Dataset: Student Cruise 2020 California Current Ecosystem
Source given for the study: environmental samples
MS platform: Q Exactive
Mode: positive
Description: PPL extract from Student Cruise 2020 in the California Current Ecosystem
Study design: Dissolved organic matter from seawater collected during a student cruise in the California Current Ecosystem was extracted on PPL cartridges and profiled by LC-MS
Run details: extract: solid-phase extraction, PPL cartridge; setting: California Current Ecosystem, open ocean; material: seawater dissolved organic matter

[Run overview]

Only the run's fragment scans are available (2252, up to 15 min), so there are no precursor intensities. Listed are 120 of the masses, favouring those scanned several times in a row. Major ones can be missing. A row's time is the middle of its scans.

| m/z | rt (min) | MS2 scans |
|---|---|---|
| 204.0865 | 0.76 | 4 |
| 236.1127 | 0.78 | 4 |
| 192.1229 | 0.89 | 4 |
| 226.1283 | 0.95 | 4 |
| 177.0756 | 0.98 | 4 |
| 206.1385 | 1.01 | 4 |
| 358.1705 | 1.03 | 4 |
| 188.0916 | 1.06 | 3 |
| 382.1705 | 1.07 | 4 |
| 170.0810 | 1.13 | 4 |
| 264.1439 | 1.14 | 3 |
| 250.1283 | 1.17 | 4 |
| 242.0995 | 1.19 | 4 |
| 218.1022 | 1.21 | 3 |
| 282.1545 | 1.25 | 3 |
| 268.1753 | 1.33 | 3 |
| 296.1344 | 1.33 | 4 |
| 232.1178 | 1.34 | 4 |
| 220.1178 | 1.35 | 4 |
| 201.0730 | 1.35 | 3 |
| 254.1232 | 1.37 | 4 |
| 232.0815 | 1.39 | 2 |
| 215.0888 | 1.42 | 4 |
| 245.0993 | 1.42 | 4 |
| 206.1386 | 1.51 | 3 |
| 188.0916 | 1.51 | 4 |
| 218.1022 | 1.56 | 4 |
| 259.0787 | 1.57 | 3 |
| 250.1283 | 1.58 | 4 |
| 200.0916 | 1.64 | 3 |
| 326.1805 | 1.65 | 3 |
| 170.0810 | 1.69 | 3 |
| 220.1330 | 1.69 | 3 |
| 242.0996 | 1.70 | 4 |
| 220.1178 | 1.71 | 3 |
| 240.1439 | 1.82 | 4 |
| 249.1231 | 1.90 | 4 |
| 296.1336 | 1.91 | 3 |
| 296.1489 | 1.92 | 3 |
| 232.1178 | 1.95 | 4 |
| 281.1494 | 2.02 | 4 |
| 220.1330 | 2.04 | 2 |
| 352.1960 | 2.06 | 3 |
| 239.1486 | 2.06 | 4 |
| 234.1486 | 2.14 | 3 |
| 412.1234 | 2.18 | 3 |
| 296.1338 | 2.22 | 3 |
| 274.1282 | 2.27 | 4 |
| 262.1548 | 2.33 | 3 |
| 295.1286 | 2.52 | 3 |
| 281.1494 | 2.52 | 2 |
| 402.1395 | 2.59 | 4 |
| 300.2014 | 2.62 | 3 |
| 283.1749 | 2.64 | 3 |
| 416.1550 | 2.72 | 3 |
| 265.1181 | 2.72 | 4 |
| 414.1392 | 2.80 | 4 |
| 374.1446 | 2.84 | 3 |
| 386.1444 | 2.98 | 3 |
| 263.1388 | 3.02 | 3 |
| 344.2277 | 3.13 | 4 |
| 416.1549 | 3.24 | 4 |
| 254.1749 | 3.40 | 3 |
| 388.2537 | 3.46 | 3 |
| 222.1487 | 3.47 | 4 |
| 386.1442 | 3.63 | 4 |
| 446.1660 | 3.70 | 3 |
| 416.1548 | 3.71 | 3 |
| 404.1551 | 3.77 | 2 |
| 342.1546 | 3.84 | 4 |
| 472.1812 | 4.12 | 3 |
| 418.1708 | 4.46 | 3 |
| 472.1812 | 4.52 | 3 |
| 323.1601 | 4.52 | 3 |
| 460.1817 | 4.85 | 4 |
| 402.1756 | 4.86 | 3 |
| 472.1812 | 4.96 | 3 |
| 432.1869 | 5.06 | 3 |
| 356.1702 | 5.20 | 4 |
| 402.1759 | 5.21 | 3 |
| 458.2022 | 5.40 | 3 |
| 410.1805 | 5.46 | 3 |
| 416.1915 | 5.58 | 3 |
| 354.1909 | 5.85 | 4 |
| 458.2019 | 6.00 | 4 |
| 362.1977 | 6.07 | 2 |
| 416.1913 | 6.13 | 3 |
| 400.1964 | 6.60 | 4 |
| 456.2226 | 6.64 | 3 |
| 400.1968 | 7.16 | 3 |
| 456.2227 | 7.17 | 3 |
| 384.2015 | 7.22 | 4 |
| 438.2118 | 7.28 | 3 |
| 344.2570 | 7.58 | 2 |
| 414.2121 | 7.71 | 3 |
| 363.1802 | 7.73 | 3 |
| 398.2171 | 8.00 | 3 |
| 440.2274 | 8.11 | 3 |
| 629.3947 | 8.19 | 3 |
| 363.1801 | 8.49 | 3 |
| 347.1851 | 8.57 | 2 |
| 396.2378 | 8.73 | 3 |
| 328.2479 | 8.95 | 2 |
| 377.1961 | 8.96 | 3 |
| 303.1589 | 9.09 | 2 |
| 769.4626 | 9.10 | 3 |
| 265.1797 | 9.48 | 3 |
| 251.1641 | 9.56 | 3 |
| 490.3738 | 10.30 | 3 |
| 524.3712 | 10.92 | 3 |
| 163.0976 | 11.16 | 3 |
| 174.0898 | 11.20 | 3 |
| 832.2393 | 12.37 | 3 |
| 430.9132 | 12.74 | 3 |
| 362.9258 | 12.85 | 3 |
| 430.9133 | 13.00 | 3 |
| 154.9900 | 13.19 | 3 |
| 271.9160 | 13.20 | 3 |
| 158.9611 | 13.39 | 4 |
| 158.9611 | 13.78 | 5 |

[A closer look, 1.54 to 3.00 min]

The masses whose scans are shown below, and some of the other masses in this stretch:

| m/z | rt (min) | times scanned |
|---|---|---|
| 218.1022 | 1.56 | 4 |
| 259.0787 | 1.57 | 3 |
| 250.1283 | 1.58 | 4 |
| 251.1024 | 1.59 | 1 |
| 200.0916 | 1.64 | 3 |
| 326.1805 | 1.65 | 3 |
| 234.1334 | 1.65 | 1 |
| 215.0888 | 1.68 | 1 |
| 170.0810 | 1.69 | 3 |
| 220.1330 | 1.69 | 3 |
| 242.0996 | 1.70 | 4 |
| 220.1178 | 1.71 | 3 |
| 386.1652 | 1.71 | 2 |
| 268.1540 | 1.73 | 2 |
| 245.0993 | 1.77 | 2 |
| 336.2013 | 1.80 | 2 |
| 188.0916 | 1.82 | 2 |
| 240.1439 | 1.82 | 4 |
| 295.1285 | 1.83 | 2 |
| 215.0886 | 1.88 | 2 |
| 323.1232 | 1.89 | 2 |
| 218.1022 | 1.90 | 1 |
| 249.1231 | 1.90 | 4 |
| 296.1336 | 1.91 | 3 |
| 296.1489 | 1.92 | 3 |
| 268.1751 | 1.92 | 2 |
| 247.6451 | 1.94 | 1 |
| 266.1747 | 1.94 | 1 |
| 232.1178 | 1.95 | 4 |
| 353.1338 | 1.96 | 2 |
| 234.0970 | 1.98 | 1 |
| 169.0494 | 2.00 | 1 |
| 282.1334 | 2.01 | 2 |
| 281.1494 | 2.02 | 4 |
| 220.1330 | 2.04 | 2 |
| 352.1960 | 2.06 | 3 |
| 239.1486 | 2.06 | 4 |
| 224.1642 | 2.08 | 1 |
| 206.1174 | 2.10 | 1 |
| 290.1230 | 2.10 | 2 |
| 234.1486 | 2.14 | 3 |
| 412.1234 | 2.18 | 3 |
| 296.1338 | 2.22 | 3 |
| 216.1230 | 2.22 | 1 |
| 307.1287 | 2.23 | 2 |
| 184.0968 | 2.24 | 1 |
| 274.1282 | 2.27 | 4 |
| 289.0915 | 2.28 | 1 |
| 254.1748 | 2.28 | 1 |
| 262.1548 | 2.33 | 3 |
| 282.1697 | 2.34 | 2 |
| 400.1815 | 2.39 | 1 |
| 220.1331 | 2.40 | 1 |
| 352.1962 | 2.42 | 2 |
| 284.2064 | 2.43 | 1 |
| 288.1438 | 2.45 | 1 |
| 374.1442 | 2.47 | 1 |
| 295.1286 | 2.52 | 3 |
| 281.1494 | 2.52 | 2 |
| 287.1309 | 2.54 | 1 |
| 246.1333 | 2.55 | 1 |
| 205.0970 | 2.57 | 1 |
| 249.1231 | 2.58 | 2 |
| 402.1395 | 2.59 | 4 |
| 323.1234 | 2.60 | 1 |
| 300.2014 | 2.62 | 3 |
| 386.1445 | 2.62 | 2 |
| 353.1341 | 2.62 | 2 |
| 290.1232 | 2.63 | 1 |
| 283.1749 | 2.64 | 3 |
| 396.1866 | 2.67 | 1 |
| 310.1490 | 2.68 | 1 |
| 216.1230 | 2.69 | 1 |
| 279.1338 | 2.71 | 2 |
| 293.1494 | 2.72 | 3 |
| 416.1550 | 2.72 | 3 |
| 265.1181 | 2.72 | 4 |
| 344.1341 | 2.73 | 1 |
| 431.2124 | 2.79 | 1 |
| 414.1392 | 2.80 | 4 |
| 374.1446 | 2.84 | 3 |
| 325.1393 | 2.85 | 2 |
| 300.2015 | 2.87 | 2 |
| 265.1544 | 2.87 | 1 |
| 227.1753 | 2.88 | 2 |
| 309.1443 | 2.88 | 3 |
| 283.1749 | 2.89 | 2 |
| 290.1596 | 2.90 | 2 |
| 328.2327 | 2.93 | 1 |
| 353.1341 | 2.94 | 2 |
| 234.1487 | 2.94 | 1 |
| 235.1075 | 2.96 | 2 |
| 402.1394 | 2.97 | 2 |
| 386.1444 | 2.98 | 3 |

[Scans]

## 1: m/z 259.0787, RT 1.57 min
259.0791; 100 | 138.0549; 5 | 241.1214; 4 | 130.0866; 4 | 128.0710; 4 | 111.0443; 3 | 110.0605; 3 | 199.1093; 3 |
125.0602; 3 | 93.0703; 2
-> Composition C9H16NaO7+; not identified further. This ion alone may not settle the call.

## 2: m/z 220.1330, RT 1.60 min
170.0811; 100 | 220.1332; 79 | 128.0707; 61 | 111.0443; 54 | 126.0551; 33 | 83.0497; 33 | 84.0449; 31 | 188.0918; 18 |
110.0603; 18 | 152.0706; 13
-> Likely formula C13H17NO2 ([M+H]+, ion C13H18NO2+).
Assigned peaks:
- 83.0497 C5H7O+
- 84.0449 C4H6NO+
- 110.0603 C6H8NO+
- 111.0443 C6H7O2+
- 126.0551 C6H8NO2+ (loss of C7H10)
- 128.0707 C6H10NO2+ (loss of C7H8)
- 152.0706 C8H10NO2+ (loss of C5H8)
- 220.1332 C13H18NO2+ precursor

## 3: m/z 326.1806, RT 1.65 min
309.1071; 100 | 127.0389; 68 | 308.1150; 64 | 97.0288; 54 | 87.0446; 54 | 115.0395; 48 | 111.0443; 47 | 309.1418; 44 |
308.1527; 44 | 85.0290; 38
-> Best ion formula, uncertain: C13H28NO8+. This ion alone may not settle the call.

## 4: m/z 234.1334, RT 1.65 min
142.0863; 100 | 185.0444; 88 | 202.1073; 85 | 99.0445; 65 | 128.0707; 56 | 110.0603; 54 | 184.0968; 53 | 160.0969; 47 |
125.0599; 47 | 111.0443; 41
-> Tentatively N-(4-hydroxy-2,5-dimethoxy-6-methyloxan-3-yl)acetamide, COC1OC(C)C(OC)C(O)C1NC(C)=O or a related isomer (C10H19NO5, [M+H]+). Class: Organooxygen compounds.
Assigned peaks:
- 99.0445 C5H7O2+
- 110.0603 C6H8NO+
- 111.0443 C6H7O2+
- 125.0599 C7H9O2+
- 128.0707 C6H10NO2+
- 142.0863 C7H12NO2+ (loss of C3H8O3)
- 160.0969 C7H14NO3+ (loss of C3H6O2)
- 184.0968 C9H14NO3+
- 202.1073 C9H16NO4+ (loss of CH4O)

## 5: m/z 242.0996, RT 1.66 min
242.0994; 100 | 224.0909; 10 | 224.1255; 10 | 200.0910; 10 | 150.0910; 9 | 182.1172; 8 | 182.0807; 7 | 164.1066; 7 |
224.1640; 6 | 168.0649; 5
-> Best ion formula, uncertain: C9H17NNaO5+. This ion alone may not settle the call.
Assigned peaks:
- 150.0910 C9H12NO+
- 182.0807 C9H12NO3+
- 224.0909 C9H15NNaO4+ (loss of H2O)
- 242.0994 C9H17NNaO5+ precursor

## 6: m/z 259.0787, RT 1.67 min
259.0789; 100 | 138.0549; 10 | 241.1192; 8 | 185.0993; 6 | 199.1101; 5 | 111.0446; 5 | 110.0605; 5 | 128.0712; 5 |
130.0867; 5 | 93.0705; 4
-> Small ions: 138.0549 C7H8NO2+, 110.0605 C6H8NO+, 93.0705 C7H9+.

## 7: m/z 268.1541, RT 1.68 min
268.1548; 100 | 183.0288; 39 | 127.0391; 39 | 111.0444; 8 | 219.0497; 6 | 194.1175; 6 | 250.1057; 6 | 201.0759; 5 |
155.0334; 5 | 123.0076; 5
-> Composition C14H22NO4+; not identified further.
Assigned peaks:
- 111.0444 C6H7O2+
- 127.0391 C6H7O3+
- 155.0334 C7H7O4+
- 194.1175 C11H16NO2+ (loss of C3H6O2)
- 268.1548 C14H22NO4+ precursor

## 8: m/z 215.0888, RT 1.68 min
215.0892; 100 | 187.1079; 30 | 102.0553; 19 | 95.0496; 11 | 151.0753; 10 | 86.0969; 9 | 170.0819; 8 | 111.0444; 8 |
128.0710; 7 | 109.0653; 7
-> Small ions: 170.0819 C8H12NO3+.

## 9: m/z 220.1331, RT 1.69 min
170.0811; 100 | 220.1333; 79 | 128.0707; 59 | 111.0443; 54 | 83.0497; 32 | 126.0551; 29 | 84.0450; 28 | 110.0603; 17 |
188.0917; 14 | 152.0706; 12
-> Likely formula C13H17NO2 ([M+H]+, ion C13H18NO2+).
Assigned peaks:
- 83.0497 C5H7O+
- 84.0450 C4H6NO+
- 110.0603 C6H8NO+
- 111.0443 C6H7O2+
- 126.0551 C6H8NO2+ (loss of C7H10)
- 128.0707 C6H10NO2+ (loss of C7H8)
- 152.0706 C8H10NO2+ (loss of C5H8)
- 220.1333 C13H18NO2+ precursor

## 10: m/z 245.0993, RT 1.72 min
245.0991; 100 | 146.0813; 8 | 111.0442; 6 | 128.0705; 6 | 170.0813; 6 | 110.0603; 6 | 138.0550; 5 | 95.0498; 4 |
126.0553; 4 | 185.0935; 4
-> Best ion formula, uncertain: C9H18NaO6+.

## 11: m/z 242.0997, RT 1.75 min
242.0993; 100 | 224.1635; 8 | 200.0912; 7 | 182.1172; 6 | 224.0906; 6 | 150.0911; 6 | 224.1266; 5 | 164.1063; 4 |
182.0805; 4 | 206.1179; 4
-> Best ion formula, uncertain: C9H17NNaO5+. This ion alone may not settle the call.

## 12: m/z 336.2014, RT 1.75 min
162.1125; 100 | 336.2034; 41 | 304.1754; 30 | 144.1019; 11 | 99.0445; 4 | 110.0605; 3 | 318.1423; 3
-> Likely formula C15H29NO7 ([M+H]+, ion C15H30NO7+).
Assigned peaks:
- 99.0445 C5H7O2+
- 144.1019 C7H14NO2+
- 162.1125 C7H16NO3+
- 304.1754 C14H26NO6+ (loss of CH4O)
- 336.2034 C15H30NO7+ precursor

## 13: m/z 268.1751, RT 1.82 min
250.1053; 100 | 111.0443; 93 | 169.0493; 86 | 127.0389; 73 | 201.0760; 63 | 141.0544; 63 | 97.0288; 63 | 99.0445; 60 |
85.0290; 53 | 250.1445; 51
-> Best ion formula, uncertain: C11H26NO6+. This spectrum alone may not be enough to confirm it.
Assigned peaks:
- 85.0290 C4H5O2+
- 97.0288 C5H5O2+
- 99.0445 C5H7O2+
- 111.0443 C6H7O2+
- 127.0389 C6H7O3+
- 141.0544 C7H9O3+

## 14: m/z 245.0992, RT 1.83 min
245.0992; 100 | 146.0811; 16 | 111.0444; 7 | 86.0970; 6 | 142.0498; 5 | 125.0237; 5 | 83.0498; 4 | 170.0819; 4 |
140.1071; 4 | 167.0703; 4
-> Small ions: 140.1071 C8H14NO+, 83.0498 C5H7O+.

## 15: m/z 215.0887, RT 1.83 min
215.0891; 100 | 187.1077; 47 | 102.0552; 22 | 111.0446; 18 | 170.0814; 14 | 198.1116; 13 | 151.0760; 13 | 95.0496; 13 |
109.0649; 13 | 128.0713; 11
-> Small ions: 170.0814 C8H12NO3+.

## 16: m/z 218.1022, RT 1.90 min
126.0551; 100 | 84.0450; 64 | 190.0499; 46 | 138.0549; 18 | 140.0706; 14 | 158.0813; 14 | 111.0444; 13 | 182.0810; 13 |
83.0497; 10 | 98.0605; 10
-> Composition C9H16NO5+; not identified further.
Assigned peaks:
- 83.0497 C5H7O+
- 84.0450 C4H6NO+
- 98.0605 C5H8NO+
- 111.0444 C6H7O2+
- 126.0551 C6H8NO2+ (loss of C3H8O3)
- 138.0549 C7H8NO2+
- 140.0706 C7H10NO2+ (loss of C2H6O3)
- 158.0813 C7H12NO3+ (loss of C2H4O2)
- 182.0810 C9H12NO3+ (loss of 2 H2O)

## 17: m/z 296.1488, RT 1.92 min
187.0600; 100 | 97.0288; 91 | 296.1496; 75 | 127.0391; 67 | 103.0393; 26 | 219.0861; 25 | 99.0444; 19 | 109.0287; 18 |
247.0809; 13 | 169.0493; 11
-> Composition C15H22NO5+; not identified further.
Assigned peaks:
- 97.0288 C5H5O2+
- 99.0444 C5H7O2+
- 103.0393 C4H7O3+
- 109.0287 C6H5O2+
- 127.0391 C6H7O3+
- 169.0493 C8H9O4+
- 187.0600 C8H11O5+
- 296.1496 C15H22NO5+ precursor

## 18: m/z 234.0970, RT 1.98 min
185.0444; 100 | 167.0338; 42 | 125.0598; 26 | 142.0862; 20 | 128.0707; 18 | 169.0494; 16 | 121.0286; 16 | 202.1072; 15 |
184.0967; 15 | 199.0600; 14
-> Likely formula C9H12O6 ([M+NH4]+, ion C9H16NO6+).
Assigned peaks:
- 121.0286 C7H5O2+
- 125.0598 C7H9O2+
- 167.0338 C8H7O4+
- 169.0494 C8H9O4+
- 185.0444 C8H9O5+
- 199.0600 C9H11O5+ (loss of H2O + NH3)

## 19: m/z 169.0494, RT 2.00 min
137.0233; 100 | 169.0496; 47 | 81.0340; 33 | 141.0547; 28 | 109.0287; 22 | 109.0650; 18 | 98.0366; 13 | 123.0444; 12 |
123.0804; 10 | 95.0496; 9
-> Composition C8H9O4+; not identified further.
Assigned peaks:
- 81.0340 C5H5O+ (loss of C3H4O3)
- 95.0496 C6H7O+ (loss of C2H2O3)
- 109.0287 C6H5O2+ (loss of C2H4O2)
- 123.0444 C7H7O2+ (loss of CH2O2)
- 137.0233 C7H5O3+ (loss of CH4O)
- 141.0547 C7H9O3+ (loss of CO)
- 169.0496 C8H9O4+ precursor

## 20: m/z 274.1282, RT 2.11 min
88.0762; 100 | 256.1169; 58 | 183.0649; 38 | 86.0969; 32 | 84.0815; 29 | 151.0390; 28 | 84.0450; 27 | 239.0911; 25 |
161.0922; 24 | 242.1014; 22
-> Composition C12H20NO6+; not identified further.
Assigned peaks:
- 84.0450 C4H6NO+
- 84.0815 C5H10N+
- 86.0969 C5H12N+
- 88.0762 C4H10NO+
- 183.0649 C9H11O4+ (loss of C3H9NO2)
- 239.0911 C12H15O5+ (loss of H2O + NH3)

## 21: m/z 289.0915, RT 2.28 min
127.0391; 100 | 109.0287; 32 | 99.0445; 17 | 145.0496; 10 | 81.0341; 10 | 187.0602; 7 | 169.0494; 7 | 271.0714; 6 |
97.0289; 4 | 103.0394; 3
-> Composition C12H17O8+; not identified further.
Assigned peaks:
- 81.0341 C5H5O+
- 99.0445 C5H7O2+
- 109.0287 C6H5O2+
- 127.0391 C6H7O3+
- 145.0496 C6H9O4+
- 169.0494 C8H9O4+
- 187.0602 C8H11O5+

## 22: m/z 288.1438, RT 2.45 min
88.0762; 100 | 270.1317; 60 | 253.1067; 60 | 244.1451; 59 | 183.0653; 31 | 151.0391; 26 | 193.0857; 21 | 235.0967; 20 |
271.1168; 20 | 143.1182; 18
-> Composition C13H22NO6+; not identified further.
Assigned peaks:
- 88.0762 C4H10NO+
- 151.0391 C8H7O3+
- 183.0653 C9H11O4+
- 193.0857 C11H13O3+
- 235.0967 C13H15O4+ (loss of 2 H2O + NH3)

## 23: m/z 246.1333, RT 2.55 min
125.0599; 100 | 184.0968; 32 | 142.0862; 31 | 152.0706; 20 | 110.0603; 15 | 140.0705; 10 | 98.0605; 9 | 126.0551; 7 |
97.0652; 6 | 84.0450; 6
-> Composition C11H20NO5+; not identified further.
Assigned peaks:
- 84.0450 C4H6NO+
- 97.0652 C6H9O+
- 98.0605 C5H8NO+
- 110.0603 C6H8NO+
- 125.0599 C7H9O2+
- 126.0551 C6H8NO2+
- 140.0705 C7H10NO2+
- 142.0862 C7H12NO2+
- 152.0706 C8H10NO2+
- 184.0968 C9H14NO3+ (loss of C2H6O2)

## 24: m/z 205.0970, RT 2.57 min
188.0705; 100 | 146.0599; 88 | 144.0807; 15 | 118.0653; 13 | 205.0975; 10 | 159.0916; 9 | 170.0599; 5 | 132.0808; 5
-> Composition C11H13N2O2+; not identified further. Class: Indoles and derivatives.
Assigned peaks:
- 118.0653 C8H8N+ (loss of C3H5NO2)
- 132.0808 C9H10N+ (loss of C2H3NO2)
- 144.0807 C10H10N+ (loss of CH3NO2)
- 146.0599 C9H8NO+ (loss of C2H5NO)
- 159.0916 C10H11N2+ (loss of CH2O2)
- 170.0599 C11H8NO+ (loss of H2O + NH3)
- 188.0705 C11H10NO2+ (loss of NH3)
- 205.0975 C11H13N2O2+ precursor

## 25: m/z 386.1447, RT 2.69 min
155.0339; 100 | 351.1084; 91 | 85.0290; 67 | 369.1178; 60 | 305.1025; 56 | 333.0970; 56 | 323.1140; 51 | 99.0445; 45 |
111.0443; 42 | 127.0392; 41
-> Composition C17H24NO9+; not identified further.
Assigned peaks:
- 85.0290 C4H5O2+
- 99.0445 C5H7O2+
- 111.0443 C6H7O2+
- 127.0392 C6H7O3+
- 155.0339 C7H7O4+
- 305.1025 C16H17O6+
- 323.1140 C16H19O7+ (loss of CH5NO2)
- 333.0970 C17H17O7+ (loss of 2 H2O + NH3)
- 351.1084 C17H19O8+ (loss of H2O + NH3)

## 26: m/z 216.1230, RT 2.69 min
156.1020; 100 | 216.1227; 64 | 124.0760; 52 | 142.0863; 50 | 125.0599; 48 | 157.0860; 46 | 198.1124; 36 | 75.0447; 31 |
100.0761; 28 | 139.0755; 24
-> Composition C10H18NO4+; not identified further.
Assigned peaks:
- 75.0447 C3H7O2+
- 100.0761 C5H10NO+
- 124.0760 C7H10NO+ (loss of C3H8O3)
- 125.0599 C7H9O2+ (loss of C3H9NO2)
- 139.0755 C8H11O2+ (loss of C2H7NO2)
- 142.0863 C7H12NO2+ (loss of C3H6O2)
- 156.1020 C8H14NO2+ (loss of C2H4O2)
- 157.0860 C8H13O3+ (loss of C2H5NO)
- 198.1124 C10H16NO3+ (loss of H2O)
- 216.1227 C10H18NO4+ precursor

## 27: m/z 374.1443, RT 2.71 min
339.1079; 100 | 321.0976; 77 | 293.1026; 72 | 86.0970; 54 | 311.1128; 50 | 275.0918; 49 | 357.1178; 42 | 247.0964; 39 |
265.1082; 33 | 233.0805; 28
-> Composition C16H24NO9+; not identified further.
Assigned peaks:
- 233.0805 C13H13O4+
- 247.0964 C14H15O4+
- 265.1082 C14H17O5+
- 275.0918 C15H15O5+
- 293.1026 C15H17O6+
- 311.1128 C15H19O7+ (loss of CH5NO2)
- 321.0976 C16H17O7+ (loss of 2 H2O + NH3)
- 339.1079 C16H19O8+ (loss of H2O + NH3)

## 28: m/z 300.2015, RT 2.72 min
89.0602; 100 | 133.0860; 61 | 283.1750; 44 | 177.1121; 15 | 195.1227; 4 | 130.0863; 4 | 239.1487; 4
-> Best structure, with high confidence: Hexaethylene glycol, OCCOCCOCCOCCOCCOCCO (C12H26O7, [M+NH4]+). Class: Organooxygen compounds.
Possible structures for C12H26O7 [M+NH4]+ (probability):
- Hexaethylene glycol, OCCOCCOCCOCCOCCOCCO (0.95)
- none of these (0.05)
Assigned peaks:
- 89.0602 C4H9O2+
- 133.0860 C6H13O3+
- 195.1227 C8H19O5+
- 283.1750 C12H27O7+ (loss of NH3)

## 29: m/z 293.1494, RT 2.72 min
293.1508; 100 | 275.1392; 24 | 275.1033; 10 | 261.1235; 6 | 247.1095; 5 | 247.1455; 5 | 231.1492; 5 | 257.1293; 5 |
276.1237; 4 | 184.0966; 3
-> Composition C15H21N2O4+; not identified further.
Assigned peaks:
- 184.0966 C9H14NO3+
- 231.1492 C14H19N2O+ (loss of CH2O3)
- 247.1455 C14H19N2O2+ (loss of CH2O2)
- 257.1293 C15H17N2O2+ (loss of 2 H2O)
- 261.1235 C14H17N2O3+ (loss of CH4O)
- 275.1392 C15H19N2O3+ (loss of H2O)
- 276.1237 C15H18NO4+ (loss of NH3)
- 293.1508 C15H21N2O4+ precursor

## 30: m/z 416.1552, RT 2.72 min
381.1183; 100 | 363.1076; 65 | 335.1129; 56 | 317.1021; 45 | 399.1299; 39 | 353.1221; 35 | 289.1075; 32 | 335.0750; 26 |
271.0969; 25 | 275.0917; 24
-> Likely formula C18H22O10 ([M+NH4]+, ion C18H26NO10+).
Assigned peaks:
- 271.0969 C16H15O4+
- 275.0917 C15H15O5+
- 289.1075 C16H17O5+
- 317.1021 C17H17O6+
- 335.1129 C17H19O7+
- 363.1076 C18H19O8+ (loss of 2 H2O + NH3)
- 381.1183 C18H21O9+ (loss of H2O + NH3)
- 399.1299 C18H23O10+ (loss of NH3)

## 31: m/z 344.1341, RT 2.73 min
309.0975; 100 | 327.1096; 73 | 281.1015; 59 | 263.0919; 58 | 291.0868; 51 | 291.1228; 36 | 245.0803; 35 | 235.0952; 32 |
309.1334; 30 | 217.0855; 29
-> Composition C15H22NO8+; not identified further.
Assigned peaks:
- 263.0919 C14H15O5+
- 291.0868 C15H15O6+ (loss of 2 H2O + NH3)
- 309.0975 C15H17O7+ (loss of H2O + NH3)

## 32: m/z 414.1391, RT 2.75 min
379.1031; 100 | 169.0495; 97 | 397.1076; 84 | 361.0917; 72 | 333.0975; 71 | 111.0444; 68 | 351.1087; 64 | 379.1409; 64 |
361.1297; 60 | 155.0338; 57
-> Likely formula C18H20O10 ([M+NH4]+, ion C18H24NO10+).
Assigned peaks:
- 111.0444 C6H7O2+
- 155.0338 C7H7O4+
- 169.0495 C8H9O4+
- 333.0975 C17H17O7+
- 351.1087 C17H19O8+ (loss of CH5NO2)
- 361.0917 C18H17O8+ (loss of 2 H2O + NH3)
- 379.1031 C18H19O9+ (loss of H2O + NH3)

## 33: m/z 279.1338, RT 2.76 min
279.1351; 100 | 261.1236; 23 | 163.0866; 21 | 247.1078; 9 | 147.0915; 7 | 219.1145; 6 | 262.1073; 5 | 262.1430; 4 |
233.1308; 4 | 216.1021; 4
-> Composition C14H19N2O4+; not identified further.
Assigned peaks:
- 147.0915 C9H11N2+
- 163.0866 C9H11N2O+
- 216.1021 C13H14NO2+ (loss of CH5NO2)
- 247.1078 C13H15N2O3+ (loss of CH4O)
- 261.1236 C14H17N2O3+ (loss of H2O)
- 262.1073 C14H16NO4+ (loss of NH3)
- 279.1351 C14H19N2O4+ precursor

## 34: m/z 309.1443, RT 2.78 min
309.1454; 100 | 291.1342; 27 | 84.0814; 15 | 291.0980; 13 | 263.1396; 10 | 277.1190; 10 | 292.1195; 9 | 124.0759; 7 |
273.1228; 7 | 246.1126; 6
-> Composition C15H21N2O5+; not identified further.
Assigned peaks:
- 84.0814 C5H10N+
- 124.0759 C7H10NO+
- 246.1126 C14H16NO3+ (loss of CH5NO2)
- 263.1396 C14H19N2O3+ (loss of CH2O2)
- 277.1190 C14H17N2O4+ (loss of CH4O)
- 291.1342 C15H19N2O4+ (loss of H2O)
- 292.1195 C15H18NO5+ (loss of NH3)
- 309.1454 C15H21N2O5+ precursor

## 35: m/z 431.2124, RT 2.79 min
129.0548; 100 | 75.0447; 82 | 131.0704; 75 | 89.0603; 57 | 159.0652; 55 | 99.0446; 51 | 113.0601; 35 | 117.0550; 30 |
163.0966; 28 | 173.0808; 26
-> Likely formula C17H34O12 ([M+H]+, ion C17H35O12+).
Assigned peaks:
- 75.0447 C3H7O2+
- 89.0603 C4H9O2+
- 99.0446 C5H7O2+
- 113.0601 C6H9O2+
- 117.0550 C5H9O3+
- 129.0548 C6H9O3+
- 131.0704 C6H11O3+
- 159.0652 C7H11O4+
- 163.0966 C7H15O4+
- 173.0808 C8H13O4+

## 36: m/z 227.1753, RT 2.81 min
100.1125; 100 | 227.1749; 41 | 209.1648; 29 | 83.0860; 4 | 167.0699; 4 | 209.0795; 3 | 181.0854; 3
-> Composition C12H23N2O2+; not identified further.
Assigned peaks:
- 83.0860 C6H11+
- 100.1125 C6H14N+
- 209.1648 C12H21N2O+ (loss of H2O)
- 227.1749 C12H23N2O2+ precursor

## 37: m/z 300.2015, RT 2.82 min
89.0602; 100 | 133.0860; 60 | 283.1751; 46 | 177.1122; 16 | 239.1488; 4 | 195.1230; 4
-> Best structure, with high confidence: Hexaethylene glycol, OCCOCCOCCOCCOCCOCCO (C12H26O7, [M+NH4]+). Class: Organooxygen compounds.
Possible structures for C12H26O7 [M+NH4]+ (probability):
- Hexaethylene glycol, OCCOCCOCCOCCOCCOCCO (0.95)
- none of these (0.05)
Assigned peaks:
- 89.0602 C4H9O2+
- 133.0860 C6H13O3+
- 195.1230 C8H19O5+
- 239.1488 C10H23O6+ (loss of C2H7NO)
- 283.1751 C12H27O7+ (loss of NH3)

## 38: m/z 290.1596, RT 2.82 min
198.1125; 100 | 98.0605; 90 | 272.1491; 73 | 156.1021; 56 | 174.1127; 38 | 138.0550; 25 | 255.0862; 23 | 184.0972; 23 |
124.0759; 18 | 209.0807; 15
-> Likely formula C13H23NO6 ([M+H]+, ion C13H24NO6+).
Assigned peaks:
- 98.0605 C5H8NO+
- 124.0759 C7H10NO+
- 138.0550 C7H8NO2+
- 156.1021 C8H14NO2+
- 174.1127 C8H16NO3+
- 184.0972 C9H14NO3+
- 198.1125 C10H16NO3+ (loss of C3H8O3)
- 209.0807 C11H13O4+
- 272.1491 C13H22NO5+ (loss of H2O)

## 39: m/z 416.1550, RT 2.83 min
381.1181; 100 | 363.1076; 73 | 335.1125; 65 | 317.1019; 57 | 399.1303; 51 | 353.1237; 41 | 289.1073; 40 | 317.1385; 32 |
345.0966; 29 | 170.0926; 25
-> Composition C18H26NO10+; not identified further.
Assigned peaks:
- 289.1073 C16H17O5+
- 317.1019 C17H17O6+
- 335.1125 C17H19O7+
- 353.1237 C17H21O8+ (loss of CH5NO2)
- 363.1076 C18H19O8+ (loss of 2 H2O + NH3)
- 381.1181 C18H21O9+ (loss of H2O + NH3)
- 399.1303 C18H23O10+ (loss of NH3)

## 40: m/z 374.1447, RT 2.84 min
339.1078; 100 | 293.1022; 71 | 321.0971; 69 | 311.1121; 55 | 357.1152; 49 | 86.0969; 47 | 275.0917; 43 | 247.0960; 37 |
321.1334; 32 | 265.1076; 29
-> Composition C16H24NO9+; not identified further.
Assigned peaks:
- 265.1076 C14H17O5+
- 275.0917 C15H15O5+
- 293.1022 C15H17O6+
- 321.0971 C16H17O7+ (loss of 2 H2O + NH3)
- 339.1078 C16H19O8+ (loss of H2O + NH3)

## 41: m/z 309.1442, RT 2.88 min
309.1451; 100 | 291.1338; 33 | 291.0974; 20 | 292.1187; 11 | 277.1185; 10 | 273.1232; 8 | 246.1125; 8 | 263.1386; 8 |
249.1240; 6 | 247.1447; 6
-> Composition C15H21N2O5+; not identified further.
Assigned peaks:
- 246.1125 C14H16NO3+ (loss of CH5NO2)
- 247.1447 C14H19N2O2+ (loss of CH2O3)
- 249.1240 C13H17N2O3+ (loss of C2H4O2)
- 273.1232 C15H17N2O3+ (loss of 2 H2O)
- 277.1185 C14H17N2O4+ (loss of CH4O)
- 291.1338 C15H19N2O4+ (loss of H2O)
- 292.1187 C15H18NO5+ (loss of NH3)
- 309.1451 C15H21N2O5+ precursor

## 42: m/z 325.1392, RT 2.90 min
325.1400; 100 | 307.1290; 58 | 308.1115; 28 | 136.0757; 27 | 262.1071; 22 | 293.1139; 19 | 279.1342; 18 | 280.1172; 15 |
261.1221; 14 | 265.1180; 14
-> Composition C15H21N2O6+; not identified further.
Assigned peaks:
- 136.0757 C8H10NO+
- 279.1342 C14H19N2O4+ (loss of CH2O2)
- 293.1139 C14H17N2O5+ (loss of CH4O)
- 307.1290 C15H19N2O5+ (loss of H2O)
- 325.1400 C15H21N2O6+ precursor

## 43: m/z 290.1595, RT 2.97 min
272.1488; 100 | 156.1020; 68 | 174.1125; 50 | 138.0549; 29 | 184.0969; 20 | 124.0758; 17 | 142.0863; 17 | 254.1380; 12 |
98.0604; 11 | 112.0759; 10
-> Likely formula C13H23NO6 ([M+H]+, ion C13H24NO6+).
Assigned peaks:
- 98.0604 C5H8NO+
- 112.0759 C6H10NO+
- 124.0758 C7H10NO+
- 138.0549 C7H8NO2+
- 142.0863 C7H12NO2+
- 156.1020 C8H14NO2+
- 174.1125 C8H16NO3+
- 184.0969 C9H14NO3+

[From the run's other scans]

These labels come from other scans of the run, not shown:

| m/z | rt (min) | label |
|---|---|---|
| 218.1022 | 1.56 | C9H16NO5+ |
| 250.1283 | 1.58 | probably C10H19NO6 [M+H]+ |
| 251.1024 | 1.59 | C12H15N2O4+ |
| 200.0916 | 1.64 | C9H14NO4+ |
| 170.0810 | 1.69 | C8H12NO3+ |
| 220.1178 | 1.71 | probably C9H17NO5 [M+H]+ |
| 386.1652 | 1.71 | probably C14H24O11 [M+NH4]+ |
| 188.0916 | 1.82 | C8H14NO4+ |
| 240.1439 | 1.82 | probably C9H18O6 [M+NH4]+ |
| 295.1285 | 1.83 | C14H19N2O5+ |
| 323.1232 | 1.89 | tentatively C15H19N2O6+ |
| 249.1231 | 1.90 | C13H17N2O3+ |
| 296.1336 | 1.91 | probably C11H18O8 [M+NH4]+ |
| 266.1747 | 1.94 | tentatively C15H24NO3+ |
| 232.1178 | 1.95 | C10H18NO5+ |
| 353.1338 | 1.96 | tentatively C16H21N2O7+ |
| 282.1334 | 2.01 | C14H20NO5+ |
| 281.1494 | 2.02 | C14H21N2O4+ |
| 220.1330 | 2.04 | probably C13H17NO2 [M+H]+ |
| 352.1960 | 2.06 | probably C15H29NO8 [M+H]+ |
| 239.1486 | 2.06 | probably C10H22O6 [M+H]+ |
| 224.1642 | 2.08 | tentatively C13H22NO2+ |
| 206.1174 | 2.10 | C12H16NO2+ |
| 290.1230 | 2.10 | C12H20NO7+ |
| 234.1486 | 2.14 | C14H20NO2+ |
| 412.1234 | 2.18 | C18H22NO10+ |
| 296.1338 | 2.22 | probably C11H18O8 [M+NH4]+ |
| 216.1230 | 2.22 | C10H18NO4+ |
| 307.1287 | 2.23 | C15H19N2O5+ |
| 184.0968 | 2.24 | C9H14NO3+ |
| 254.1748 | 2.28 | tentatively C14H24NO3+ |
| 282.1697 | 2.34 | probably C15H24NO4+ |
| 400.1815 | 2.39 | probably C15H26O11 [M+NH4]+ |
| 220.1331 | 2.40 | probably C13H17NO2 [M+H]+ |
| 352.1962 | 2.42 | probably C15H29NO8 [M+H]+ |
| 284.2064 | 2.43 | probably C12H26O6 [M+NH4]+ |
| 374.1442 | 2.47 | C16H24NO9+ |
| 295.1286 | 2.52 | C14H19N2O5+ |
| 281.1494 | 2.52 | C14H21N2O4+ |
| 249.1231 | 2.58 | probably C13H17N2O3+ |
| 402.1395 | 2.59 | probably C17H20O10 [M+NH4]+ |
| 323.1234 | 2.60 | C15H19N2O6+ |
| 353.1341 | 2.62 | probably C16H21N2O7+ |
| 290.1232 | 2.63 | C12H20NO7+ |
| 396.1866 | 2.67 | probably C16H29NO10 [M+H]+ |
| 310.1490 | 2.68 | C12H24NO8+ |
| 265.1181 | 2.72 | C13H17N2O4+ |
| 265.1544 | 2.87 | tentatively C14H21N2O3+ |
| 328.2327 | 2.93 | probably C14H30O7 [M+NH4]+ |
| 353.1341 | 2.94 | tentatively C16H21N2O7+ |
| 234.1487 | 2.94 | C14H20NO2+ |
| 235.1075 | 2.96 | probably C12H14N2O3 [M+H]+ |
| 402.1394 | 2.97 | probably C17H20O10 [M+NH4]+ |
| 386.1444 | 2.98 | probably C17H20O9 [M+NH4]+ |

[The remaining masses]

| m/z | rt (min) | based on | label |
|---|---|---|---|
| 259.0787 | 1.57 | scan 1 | probably C9H16NaO7+ |
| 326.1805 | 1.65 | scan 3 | tentatively C13H28NO8+ |
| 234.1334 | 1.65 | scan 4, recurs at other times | tentatively N-(4-hydroxy-2,5-dimethoxy-6-methyloxan-3-yl)acetamide or an isomer, C10H19NO5 [M+H]+ (perhaps background, or a peak's tail) |
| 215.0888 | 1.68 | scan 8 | no label |
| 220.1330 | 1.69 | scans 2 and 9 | probably C13H17NO2 [M+H]+ |
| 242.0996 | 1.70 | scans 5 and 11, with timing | probably [M+Na]+ of the molecule that gives 220.1178 (C9H17NO5) |
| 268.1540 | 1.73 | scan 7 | C14H22NO4+ |
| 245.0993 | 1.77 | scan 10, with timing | probably [M+Na]+ of the molecule that gives 240.1439 (C9H18O6) |
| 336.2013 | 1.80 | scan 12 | probably C15H29NO7 [M+H]+ |
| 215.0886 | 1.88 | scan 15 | no label |
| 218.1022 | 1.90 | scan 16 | C9H16NO5+ |
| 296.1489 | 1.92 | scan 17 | C15H22NO5+ |
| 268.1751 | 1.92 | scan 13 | tentatively C11H26NO6+ |
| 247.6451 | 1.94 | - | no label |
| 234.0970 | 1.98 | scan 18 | probably C9H12O6 [M+NH4]+ |
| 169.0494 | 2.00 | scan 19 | C8H9O4+ |
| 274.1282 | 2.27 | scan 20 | C12H20NO6+ |
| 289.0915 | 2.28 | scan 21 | C12H17O8+ |
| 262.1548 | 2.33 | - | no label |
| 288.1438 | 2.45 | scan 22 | C13H22NO6+ |
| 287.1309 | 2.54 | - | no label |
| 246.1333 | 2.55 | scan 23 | C11H20NO5+ |
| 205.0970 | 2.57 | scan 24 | C11H13N2O2+ |
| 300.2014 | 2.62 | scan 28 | Hexaethylene glycol, C12H26O7 [M+NH4]+, usually a lab contaminant |
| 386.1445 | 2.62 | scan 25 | C17H24NO9+ |
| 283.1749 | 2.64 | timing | probably [M+H]+ of the molecule that gives 300.2014 (Hexaethylene glycol), usually a lab contaminant |
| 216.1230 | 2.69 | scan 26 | C10H18NO4+ |
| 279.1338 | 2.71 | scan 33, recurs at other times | C14H19N2O4+ (perhaps background, or a peak's tail) |
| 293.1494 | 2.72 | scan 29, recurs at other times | C15H21N2O4+ (perhaps background, or a peak's tail) |
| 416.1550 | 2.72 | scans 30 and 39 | probably C18H22O10 [M+NH4]+ |
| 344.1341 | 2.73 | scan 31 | C15H22NO8+ |
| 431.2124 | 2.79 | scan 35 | probably C17H34O12 [M+H]+ |
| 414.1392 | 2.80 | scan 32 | probably C18H20O10 [M+NH4]+ |
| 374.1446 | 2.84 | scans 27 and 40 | C16H24NO9+ |
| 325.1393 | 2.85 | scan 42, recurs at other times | C15H21N2O6+ (perhaps background, or a peak's tail) |
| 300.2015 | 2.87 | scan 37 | Hexaethylene glycol, C12H26O7 [M+NH4]+, usually a lab contaminant |
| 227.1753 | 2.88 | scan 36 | C12H23N2O2+ |
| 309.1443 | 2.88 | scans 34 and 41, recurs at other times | C15H21N2O5+ (perhaps background, or a peak's tail) |
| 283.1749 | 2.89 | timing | probably [M+H]+ of the molecule that gives 300.2015 (Hexaethylene glycol), usually a lab contaminant |
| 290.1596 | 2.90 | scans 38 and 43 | probably C13H23NO6 [M+H]+ |

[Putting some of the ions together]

- At 1.71 min, 2 masses probably come from one molecule, C9H17NO5: 220.1178 [M+H]+ and 242.0996 [M+Na]+.
- At 1.82 min, 2 masses probably come from one molecule, C9H18O6: 240.1439 [M+NH4]+ and 245.0993 [M+Na]+.
- At 2.62 min, 2 masses probably come from one molecule, Hexaethylene glycol (C12H26O7), usually a lab contaminant: 300.2014 [M+NH4]+ and 283.1749 [M+H]+.
- At 2.87 min, 2 masses probably come from one molecule, Hexaethylene glycol (C12H26O7), usually a lab contaminant: 300.2015 [M+NH4]+ and 283.1749 [M+H]+.